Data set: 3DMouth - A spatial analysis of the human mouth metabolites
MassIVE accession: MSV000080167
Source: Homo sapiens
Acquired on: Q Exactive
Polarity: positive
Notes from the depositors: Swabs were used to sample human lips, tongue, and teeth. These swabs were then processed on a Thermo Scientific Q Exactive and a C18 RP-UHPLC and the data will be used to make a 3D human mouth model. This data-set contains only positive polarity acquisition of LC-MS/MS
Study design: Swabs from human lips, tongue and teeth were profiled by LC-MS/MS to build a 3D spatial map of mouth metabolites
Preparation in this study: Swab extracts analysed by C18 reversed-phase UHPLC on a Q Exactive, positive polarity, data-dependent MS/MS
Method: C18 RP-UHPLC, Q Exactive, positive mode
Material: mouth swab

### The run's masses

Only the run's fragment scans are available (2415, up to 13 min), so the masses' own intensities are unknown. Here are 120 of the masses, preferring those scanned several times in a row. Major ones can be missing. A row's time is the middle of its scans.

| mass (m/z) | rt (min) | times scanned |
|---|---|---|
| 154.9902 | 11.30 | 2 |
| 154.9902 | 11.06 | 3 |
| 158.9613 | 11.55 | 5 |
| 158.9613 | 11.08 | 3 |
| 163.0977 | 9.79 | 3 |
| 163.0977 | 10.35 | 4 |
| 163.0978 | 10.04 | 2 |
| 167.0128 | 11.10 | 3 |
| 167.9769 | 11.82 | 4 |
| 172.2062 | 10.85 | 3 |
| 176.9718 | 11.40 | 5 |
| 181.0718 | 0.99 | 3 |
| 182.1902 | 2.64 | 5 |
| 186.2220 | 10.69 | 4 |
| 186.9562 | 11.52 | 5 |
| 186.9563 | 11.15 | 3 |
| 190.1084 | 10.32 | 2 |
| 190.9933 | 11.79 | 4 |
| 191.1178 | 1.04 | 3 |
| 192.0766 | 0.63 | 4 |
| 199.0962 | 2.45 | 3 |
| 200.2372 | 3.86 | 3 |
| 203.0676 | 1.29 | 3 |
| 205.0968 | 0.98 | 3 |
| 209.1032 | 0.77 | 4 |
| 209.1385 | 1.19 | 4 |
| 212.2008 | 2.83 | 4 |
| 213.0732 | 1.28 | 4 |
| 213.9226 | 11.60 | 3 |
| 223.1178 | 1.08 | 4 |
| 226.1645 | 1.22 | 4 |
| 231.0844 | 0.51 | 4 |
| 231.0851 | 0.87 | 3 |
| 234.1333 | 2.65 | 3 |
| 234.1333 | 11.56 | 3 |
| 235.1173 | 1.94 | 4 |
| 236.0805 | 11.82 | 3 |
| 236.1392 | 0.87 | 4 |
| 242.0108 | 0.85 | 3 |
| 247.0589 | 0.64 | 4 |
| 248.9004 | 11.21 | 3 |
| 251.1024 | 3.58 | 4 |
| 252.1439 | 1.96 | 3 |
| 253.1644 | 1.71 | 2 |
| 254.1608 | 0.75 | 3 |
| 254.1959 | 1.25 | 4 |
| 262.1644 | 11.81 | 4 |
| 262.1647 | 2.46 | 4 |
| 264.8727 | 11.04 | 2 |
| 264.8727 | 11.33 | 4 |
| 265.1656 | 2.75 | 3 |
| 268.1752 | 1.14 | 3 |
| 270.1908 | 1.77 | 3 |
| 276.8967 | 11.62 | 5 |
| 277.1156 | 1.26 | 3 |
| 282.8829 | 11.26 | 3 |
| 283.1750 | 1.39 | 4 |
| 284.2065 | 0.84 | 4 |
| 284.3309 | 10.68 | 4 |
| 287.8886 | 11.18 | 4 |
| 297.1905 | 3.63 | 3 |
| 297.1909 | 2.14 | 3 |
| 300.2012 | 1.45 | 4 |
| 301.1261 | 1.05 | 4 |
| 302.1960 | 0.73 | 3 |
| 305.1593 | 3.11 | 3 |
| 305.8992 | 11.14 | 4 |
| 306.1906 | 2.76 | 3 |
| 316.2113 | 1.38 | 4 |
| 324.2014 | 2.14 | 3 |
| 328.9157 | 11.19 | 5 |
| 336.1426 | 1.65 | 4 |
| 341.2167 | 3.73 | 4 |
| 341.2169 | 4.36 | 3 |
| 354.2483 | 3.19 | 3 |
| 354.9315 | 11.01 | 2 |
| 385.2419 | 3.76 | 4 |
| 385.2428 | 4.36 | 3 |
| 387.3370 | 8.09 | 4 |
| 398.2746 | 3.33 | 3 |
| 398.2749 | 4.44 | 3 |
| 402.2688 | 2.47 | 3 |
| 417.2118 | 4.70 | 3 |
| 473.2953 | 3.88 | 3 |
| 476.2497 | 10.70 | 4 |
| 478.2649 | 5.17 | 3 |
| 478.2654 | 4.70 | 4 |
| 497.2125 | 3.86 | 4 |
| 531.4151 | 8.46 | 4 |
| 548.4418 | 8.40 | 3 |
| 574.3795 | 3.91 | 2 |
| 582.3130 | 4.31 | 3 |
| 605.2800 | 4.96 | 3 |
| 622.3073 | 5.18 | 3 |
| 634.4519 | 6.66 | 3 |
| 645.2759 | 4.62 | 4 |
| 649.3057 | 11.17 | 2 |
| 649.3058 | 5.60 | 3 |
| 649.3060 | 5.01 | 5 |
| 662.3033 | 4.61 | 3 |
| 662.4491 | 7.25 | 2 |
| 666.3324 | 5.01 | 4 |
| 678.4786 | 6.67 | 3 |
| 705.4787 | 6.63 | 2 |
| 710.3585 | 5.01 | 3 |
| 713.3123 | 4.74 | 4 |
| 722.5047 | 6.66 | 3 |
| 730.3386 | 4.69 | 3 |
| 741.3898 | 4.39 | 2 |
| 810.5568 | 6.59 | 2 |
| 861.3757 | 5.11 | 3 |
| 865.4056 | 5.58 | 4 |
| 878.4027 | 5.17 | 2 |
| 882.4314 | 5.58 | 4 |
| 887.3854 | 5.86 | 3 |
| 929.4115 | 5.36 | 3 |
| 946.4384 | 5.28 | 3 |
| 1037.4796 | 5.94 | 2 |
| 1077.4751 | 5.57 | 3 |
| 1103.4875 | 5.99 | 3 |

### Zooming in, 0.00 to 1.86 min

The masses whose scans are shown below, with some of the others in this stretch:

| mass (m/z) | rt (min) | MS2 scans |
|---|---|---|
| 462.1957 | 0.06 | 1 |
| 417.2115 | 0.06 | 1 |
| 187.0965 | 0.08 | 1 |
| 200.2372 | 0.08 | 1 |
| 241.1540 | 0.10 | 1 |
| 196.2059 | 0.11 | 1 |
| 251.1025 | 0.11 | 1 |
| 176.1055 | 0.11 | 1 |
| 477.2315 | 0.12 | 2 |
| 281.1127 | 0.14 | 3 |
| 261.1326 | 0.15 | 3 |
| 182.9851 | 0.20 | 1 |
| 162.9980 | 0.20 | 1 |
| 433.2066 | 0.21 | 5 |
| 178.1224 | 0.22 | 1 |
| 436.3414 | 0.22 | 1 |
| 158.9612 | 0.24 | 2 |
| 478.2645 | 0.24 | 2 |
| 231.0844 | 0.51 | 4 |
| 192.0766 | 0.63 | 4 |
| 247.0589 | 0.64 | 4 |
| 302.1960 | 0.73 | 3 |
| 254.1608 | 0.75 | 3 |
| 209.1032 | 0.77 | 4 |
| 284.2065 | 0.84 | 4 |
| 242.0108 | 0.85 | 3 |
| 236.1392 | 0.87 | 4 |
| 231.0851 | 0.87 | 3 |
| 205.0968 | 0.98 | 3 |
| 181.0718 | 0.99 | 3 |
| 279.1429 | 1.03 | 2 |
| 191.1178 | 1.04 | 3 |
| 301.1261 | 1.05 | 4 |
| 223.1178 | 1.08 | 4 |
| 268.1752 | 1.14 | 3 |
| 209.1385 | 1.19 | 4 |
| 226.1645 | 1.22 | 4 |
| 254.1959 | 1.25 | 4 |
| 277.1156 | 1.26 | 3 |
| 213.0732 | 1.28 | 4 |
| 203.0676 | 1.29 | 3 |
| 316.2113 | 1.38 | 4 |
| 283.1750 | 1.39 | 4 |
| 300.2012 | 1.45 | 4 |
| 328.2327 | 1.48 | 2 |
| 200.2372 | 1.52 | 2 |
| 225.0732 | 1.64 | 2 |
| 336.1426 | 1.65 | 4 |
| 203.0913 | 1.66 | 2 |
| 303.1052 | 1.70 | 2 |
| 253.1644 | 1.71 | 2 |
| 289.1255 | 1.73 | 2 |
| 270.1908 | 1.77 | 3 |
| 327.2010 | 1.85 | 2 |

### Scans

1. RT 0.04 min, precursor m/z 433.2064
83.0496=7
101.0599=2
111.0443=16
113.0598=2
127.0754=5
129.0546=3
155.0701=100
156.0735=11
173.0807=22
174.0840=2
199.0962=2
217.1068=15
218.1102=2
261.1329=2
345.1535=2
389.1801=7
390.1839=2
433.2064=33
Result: [M+H]+ of C20H32O10; best candidate, uncertain: 1,4,7,14,17,20-hexaoxacyclohexacosane-8,13,21,26-tetrone, O=C1CCCCC(=O)OCCOCCOC(=O)CCCCC(=O)OCCOCCO1. Class: Carboxylic acids and derivatives.
Peak assignments: 433.2064 C20H33O10+ (precursor) | 389.1801 C18H29O9+ (C2H4O lost) | 217.1068 C10H17O5+ | 127.0754 C7H11O2+ | 111.0443 C6H7O2+ | 83.0496 C5H7O+
Structure candidates for C20H32O10 [M+H]+, most likely first: 1,4,7,14,17,20-hexaoxacyclohexacosane-8,13,21,26-tetrone, O=C1CCCCC(=O)OCCOCCOC(=O)CCCCC(=O)OCCOCCO1 (0.67) | something else (0.33)

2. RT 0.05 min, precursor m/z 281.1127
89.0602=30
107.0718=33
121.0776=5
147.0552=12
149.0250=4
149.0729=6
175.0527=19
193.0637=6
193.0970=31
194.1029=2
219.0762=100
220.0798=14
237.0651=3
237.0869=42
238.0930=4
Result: Ranked ion formulas (unconfirmed): C13H17N2O5+, score 0.59. If right, neutral C13H16N2O5, [M+H]+. If C13H17N2O5+: assigned ions: 237.0869 C11H13N2O4+, 219.0762 C11H11N2O3+, 193.0970 C10H13N2O2+, 149.0729 C8H9N2O+, 149.0250 C8H5O3+, 147.0552 C8H7N2O+, 121.0776 C7H9N2+, 107.0718 C4H11O3+, 89.0602 C4H9O2+. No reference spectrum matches.

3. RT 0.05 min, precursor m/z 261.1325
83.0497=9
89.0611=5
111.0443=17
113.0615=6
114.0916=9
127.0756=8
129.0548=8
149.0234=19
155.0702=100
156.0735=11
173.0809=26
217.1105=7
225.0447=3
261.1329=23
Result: Reads as magnesium adduct ion (MgC12H19N3O2+).

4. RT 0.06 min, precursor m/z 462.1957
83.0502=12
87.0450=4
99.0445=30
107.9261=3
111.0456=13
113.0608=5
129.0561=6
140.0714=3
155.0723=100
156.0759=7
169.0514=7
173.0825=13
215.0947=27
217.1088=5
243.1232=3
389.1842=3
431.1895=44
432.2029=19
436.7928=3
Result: Small ions: 111.0456 C6H7O2+. Ranked ion formulas (unconfirmed): C20H32NO11+, score 0.29. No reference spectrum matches.

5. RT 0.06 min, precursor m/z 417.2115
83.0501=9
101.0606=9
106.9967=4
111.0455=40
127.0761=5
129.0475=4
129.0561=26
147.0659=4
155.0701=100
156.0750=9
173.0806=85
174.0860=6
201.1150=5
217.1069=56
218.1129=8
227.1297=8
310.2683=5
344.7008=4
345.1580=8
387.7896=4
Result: Ion C20H33O9+, likely [M+H]+ of C20H32O9; structure open.
Peak assignments: 345.1580 C16H25O8+ (C4H8O lost) | 227.1297 C12H19O4+ | 217.1069 C10H17O5+ | 147.0659 C6H11O4+ | 129.0561 C6H9O3+ | 127.0761 C7H11O2+ | 111.0455 C6H7O2+ | 106.9967 C2H3O5+ | 101.0606 C5H9O2+ | 83.0501 C5H7O+
Structure candidates for C20H32O9 [M+H]+, most likely first: O=C1CCCCC(=O)OCCOCCOC(=O)CCCCC(=O)OCCCCO1 (in silico) (0.12) | CC1CCOC(=O)CCCCC(=O)OCCOCCOC(=O)CCCCC(=O)O1 (in silico) (0.03) | something else (0.85)

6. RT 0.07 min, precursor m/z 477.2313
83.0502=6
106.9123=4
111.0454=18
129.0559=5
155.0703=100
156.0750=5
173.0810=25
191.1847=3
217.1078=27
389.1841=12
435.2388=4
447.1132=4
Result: Ion C22H37O11+, likely [M+H]+ of C22H36O11; structure open.
Peak assignments: 389.1841 C18H29O9+ (C4H8O2 lost) | 217.1078 C10H17O5+ | 129.0559 C6H9O3+ | 111.0454 C6H7O2+ | 83.0502 C5H7O+
Structure candidates for C22H36O11 [M+H]+, most likely first: O=C1CCCCC(=O)OCCOCCOC(=O)CCCCC(=O)OCCOCCOCCO1 (in silico) (0.20) | something else (0.80)

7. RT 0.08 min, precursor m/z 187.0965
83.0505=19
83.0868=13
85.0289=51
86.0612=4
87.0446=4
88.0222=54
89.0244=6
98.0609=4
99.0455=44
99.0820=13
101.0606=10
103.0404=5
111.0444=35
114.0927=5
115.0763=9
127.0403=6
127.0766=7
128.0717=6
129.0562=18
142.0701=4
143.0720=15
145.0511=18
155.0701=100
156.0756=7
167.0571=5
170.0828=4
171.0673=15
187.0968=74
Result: Ion C9H15O4+, likely [M+H]+ of C9H14O4; structure open.
Peak assignments: 187.0968 C9H15O4+ (precursor) | 171.0673 C8H11O4+ (CH4 lost) | 145.0511 C6H9O4+ (C3H6 lost) | 143.0720 C7H11O3+ (C2H4O lost) | 129.0562 C6H9O3+ (C3H6O lost) | 127.0766 C7H11O2+ (C2H4O2 lost) | 127.0403 C6H7O3+ (C3H8O lost) | 115.0763 C6H11O2+ (C3H4O2 lost) | 111.0444 C6H7O2+ (C3H8O2 lost) | 103.0404 C4H7O3+ (C5H8O lost) | 101.0606 C5H9O2+ (C4H6O2 lost) | 99.0820 C6H11O+ (C3H4O3 lost) | 99.0455 C5H7O2+ (C4H8O2 lost) | 85.0289 C4H5O2+ | 83.0868 C6H11+ | 83.0505 C5H7O+
Structure candidates for C9H14O4 [M+H]+, most likely first: 4-(1-methoxyethoxy)-2,5-dimethylfuran-3-one, COC(C)OC1=C(C)OC(C)C1=O (0.16) | something else (0.84)

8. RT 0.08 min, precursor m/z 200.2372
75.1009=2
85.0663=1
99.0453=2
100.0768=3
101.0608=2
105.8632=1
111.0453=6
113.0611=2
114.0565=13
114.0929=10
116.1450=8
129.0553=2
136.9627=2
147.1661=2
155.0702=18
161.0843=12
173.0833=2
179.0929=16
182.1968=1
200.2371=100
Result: Tentative composition C13H30N+. A better scan would help confirm this.

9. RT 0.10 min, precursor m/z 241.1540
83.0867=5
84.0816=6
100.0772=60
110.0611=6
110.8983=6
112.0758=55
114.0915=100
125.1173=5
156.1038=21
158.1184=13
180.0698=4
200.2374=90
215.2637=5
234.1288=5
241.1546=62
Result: Ion C12H21N2O3+, likely [M+H]+ of C12H20N2O3; structure open.
Peak assignments: 241.1546 C12H21N2O3+ (precursor) | 158.1184 C8H16NO2+ (C4H5NO lost) | 156.1038 C8H14NO2+ (C4H7NO lost) | 114.0915 C6H12NO+ | 112.0758 C6H10NO+ | 110.0611 C6H8NO+ | 100.0772 C5H10NO+ | 84.0816 C5H10N+ | 83.0867 C6H11+

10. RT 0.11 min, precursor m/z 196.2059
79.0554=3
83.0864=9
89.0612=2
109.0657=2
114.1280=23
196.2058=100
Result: [M+H]+ of C13H25N; best candidate, uncertain: N,N-Dicyclohexylmethylamine, CN(C1CCCCC1)C1CCCCC1. Class: Organonitrogen compounds.
Peak assignments: 196.2058 C13H26N+ (precursor) | 114.1280 C7H16N+ (C6H10 lost) | 83.0864 C6H11+ | 79.0554 C6H7+
Structure candidates for C13H25N [M+H]+, most likely first: N,N-Dicyclohexylmethylamine, CN(C1CCCCC1)C1CCCCC1 (0.60) | N-hept-6-enylcyclohexanamine, C=CCCCCCNC1CCCCC1 (0.06) | something else (0.34)

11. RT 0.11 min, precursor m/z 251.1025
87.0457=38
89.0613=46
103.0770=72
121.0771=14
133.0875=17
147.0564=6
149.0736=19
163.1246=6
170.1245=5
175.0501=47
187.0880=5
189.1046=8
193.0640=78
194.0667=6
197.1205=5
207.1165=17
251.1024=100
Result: Tentative composition C12H15N2O4+. This spectrum alone may not be enough to confirm it.
Peak assignments: 251.1024 C12H15N2O4+ (precursor) | 189.1046 C11H13N2O+ (CH2O3 lost) | 187.0880 C11H11N2O+ (CH2O2 + H2O lost) | 175.0501 C9H7N2O2+ (C3H8O2 lost) | 163.1246 C10H15N2+ (C2O4 lost) | 147.0564 C8H7N2O+ | 121.0771 C7H9N2+ | 103.0770 C5H11O2+ | 89.0613 C4H9O2+ | 87.0457 C4H7O2+

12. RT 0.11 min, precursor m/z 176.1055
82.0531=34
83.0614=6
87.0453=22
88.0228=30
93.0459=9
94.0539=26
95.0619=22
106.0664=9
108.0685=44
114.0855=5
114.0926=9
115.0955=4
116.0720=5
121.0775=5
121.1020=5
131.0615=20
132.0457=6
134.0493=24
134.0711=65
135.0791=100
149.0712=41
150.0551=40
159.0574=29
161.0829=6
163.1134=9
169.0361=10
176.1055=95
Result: Tentative composition C11H14NO+. A better scan would help confirm this. Much of the strong signal is not assigned to this ion.

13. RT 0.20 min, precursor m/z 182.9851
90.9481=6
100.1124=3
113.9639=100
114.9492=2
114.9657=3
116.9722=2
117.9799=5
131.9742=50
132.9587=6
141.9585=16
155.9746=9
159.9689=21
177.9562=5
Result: Reads as inorganic or metal-containing ion.

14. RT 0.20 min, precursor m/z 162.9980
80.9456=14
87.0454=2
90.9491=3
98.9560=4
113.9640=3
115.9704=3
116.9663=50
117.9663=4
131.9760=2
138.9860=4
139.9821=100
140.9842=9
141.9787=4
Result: Reads as inorganic or metal-containing ion.

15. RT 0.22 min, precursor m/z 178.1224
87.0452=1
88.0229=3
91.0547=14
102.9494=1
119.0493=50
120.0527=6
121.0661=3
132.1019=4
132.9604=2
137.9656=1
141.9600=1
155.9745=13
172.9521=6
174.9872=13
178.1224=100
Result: Composition C11H16NO+; not identified further. A better scan would help confirm this.
Peak assignments: 178.1224 C11H16NO+ (precursor) | 121.0661 C8H9O+ (C3H7N lost) | 119.0493 C8H7O+ (C3H9N lost) | 91.0547 C7H7+ (C4H9NO lost)

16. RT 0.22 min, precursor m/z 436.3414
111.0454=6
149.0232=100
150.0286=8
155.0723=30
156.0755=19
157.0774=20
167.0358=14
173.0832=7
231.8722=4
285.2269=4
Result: Ion C26H46NO4+, likely [M+NH4]+ of C26H42O4; structure open. Class: Benzene and substituted derivatives. A better scan would help confirm this.
Peak assignments: 167.0358 C8H7O4+ | 149.0232 C8H5O3+ | 111.0454 C6H7O2+
Structure candidates for C26H42O4 [M+NH4]+, most likely first: Dinonyl phthalate, CCCCCCCCCOC(=O)c1ccccc1C(=O)OCCCCCCCCC (0.07) | dinonan-2-yl benzene-1,3-dicarboxylate, CCCCCCCC(C)OC(=O)c1cccc(C(=O)OC(C)CCCCCCC)c1 (0.03) | something else (0.90)

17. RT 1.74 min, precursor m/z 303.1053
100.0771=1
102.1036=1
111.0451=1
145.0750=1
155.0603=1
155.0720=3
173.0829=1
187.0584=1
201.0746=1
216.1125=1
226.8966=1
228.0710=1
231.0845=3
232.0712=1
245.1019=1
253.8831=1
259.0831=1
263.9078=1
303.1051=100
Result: Ion C11H20NaO8+, likely [M+Na]+ of C11H20O8; structure open. A better scan would help confirm this.
Peak assignments: 303.1051 C11H20NaO8+ (precursor) | 187.0584 C6H12NaO5+ | 111.0451 C6H7O2+

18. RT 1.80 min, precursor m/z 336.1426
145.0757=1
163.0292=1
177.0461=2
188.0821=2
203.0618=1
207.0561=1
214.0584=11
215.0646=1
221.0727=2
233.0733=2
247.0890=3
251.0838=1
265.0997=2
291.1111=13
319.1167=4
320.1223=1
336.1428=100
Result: Tentative composition C16H19N5NaO2+. A better scan would help confirm this.
Peak assignments: 336.1428 C16H19N5NaO2+ (precursor) | 319.1167 C16H16N4NaO2+ (NH3 lost) | 251.0838 C15H11N2O2+ | 233.0733 C15H9N2O+ | 221.0727 C14H9N2O+ | 214.0584 C9H9N3NaO2+ | 207.0561 C13H7N2O+ | 188.0821 C10H10N3O+ | 145.0757 C9H9N2+

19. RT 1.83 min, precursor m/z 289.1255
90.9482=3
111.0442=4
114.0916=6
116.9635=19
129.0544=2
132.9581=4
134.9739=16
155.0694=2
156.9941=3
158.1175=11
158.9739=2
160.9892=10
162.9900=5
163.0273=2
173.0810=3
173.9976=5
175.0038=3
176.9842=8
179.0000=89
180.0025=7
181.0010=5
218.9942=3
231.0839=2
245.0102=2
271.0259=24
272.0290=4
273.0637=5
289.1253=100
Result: Composition C11H22NaO7+; not identified further. This ion alone may not settle the call. Much of the strong signal is not assigned to this ion.

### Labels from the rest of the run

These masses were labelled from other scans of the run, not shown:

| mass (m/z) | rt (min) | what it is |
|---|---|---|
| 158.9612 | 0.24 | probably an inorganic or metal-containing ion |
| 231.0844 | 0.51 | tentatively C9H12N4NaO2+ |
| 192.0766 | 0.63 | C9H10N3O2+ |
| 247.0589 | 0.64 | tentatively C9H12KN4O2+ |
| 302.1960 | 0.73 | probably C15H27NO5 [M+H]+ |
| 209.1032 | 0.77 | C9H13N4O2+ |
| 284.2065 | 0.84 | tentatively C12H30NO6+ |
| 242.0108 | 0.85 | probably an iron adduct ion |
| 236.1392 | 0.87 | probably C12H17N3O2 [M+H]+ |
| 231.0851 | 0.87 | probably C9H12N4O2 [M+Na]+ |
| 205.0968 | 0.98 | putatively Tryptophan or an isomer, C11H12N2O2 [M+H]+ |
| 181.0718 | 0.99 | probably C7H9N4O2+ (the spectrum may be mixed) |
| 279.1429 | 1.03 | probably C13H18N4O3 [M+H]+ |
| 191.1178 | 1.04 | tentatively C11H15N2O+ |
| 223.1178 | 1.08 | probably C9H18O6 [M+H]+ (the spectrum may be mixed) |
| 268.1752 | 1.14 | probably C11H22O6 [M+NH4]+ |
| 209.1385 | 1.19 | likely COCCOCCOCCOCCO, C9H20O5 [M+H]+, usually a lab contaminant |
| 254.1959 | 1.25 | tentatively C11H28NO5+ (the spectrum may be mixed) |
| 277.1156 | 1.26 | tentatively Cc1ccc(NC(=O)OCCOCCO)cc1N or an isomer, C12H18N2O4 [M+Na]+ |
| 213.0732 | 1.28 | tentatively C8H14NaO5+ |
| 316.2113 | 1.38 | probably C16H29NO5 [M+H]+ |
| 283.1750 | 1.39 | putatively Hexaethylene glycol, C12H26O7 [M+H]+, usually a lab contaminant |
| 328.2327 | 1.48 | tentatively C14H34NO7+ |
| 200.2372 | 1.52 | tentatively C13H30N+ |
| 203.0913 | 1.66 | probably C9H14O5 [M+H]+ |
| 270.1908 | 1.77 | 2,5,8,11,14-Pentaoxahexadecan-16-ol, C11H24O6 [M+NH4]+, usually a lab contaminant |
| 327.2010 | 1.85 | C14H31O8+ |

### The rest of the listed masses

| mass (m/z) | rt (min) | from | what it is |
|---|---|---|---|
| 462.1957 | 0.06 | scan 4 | unlabelled |
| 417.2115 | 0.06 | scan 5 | probably C20H32O9 [M+H]+ |
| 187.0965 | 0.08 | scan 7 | probably C9H14O4 [M+H]+ |
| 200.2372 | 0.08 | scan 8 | tentatively C13H30N+ |
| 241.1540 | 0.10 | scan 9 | probably C12H20N2O3 [M+H]+ |
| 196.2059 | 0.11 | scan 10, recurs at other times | tentatively N,N-Dicyclohexylmethylamine, C13H25N [M+H]+, usually a lab contaminant (perhaps background, or a peak's tail) |
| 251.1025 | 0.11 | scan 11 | tentatively C12H15N2O4+ |
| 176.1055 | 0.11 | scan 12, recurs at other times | tentatively C11H14NO+ (the spectrum may be mixed) (perhaps background, or a peak's tail) |
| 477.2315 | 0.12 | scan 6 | probably C22H36O11 [M+H]+ |
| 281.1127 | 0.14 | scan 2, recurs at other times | unlabelled (perhaps background, or a peak's tail) |
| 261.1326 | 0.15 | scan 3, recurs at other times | probably a magnesium adduct ion (perhaps background, or a peak's tail) |
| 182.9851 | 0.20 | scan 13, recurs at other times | probably an inorganic or metal-containing ion (perhaps background, or a peak's tail) |
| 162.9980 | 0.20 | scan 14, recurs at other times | probably an inorganic or metal-containing ion (perhaps background, or a peak's tail) |
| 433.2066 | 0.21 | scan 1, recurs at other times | tentatively 1,4,7,14,17,20-hexaoxacyclohexacosane-8,13,21,26-tetrone, C20H32O10 [M+H]+, usually a lab contaminant (perhaps background, or a peak's tail) |
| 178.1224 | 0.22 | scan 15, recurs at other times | probably C11H16NO+ (perhaps background, or a peak's tail) |
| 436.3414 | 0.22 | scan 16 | probably C26H42O4 [M+NH4]+ |
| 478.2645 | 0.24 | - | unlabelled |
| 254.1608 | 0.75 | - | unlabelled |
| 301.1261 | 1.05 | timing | probably [M+Na]+ of the molecule that gives 279.1429 (C13H18N4O3) |
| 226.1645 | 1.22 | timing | probably [M+NH4]+ of the molecule that gives 209.1385 (likely COCCOCCOCCOCCO), usually a lab contaminant |
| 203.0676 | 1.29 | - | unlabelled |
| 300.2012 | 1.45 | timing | probably [M+NH4]+ of the molecule that gives 283.1750 (putatively Hexaethylene glycol), usually a lab contaminant |
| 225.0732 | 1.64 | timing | probably [M+Na]+ of the molecule that gives 203.0913 (C9H14O5) |
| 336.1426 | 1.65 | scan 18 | tentatively C16H19N5NaO2+ |
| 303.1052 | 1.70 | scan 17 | probably C11H20O8 [M+Na]+ |
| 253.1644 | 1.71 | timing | probably [M+H]+ of the molecule that gives 270.1908 (2,5,8,11,14-Pentaoxahexadecan-16-ol), usually a lab contaminant |
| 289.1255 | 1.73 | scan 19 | probably C11H22NaO7+ (the spectrum may be mixed) |

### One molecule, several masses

- At 1.03 min, 2 masses probably come from one molecule, C13H18N4O3: 279.1429 [M+H]+ and 301.1261 [M+Na]+.
- At 1.19 min, 2 masses probably come from one molecule, likely COCCOCCOCCOCCO (C9H20O5), usually a lab contaminant: 209.1385 [M+H]+ and 226.1645 [M+NH4]+.
- At 1.39 min, 2 masses probably come from one molecule, putatively Hexaethylene glycol (C12H26O7), usually a lab contaminant: 283.1750 [M+H]+ and 300.2012 [M+NH4]+.
- At 1.66 min, 2 masses probably come from one molecule, C9H14O5: 203.0913 [M+H]+ and 225.0732 [M+Na]+.
- At 1.77 min, 2 masses probably come from one molecule, 2,5,8,11,14-Pentaoxahexadecan-16-ol (C11H24O6), usually a lab contaminant: 270.1908 [M+NH4]+ and 253.1644 [M+H]+.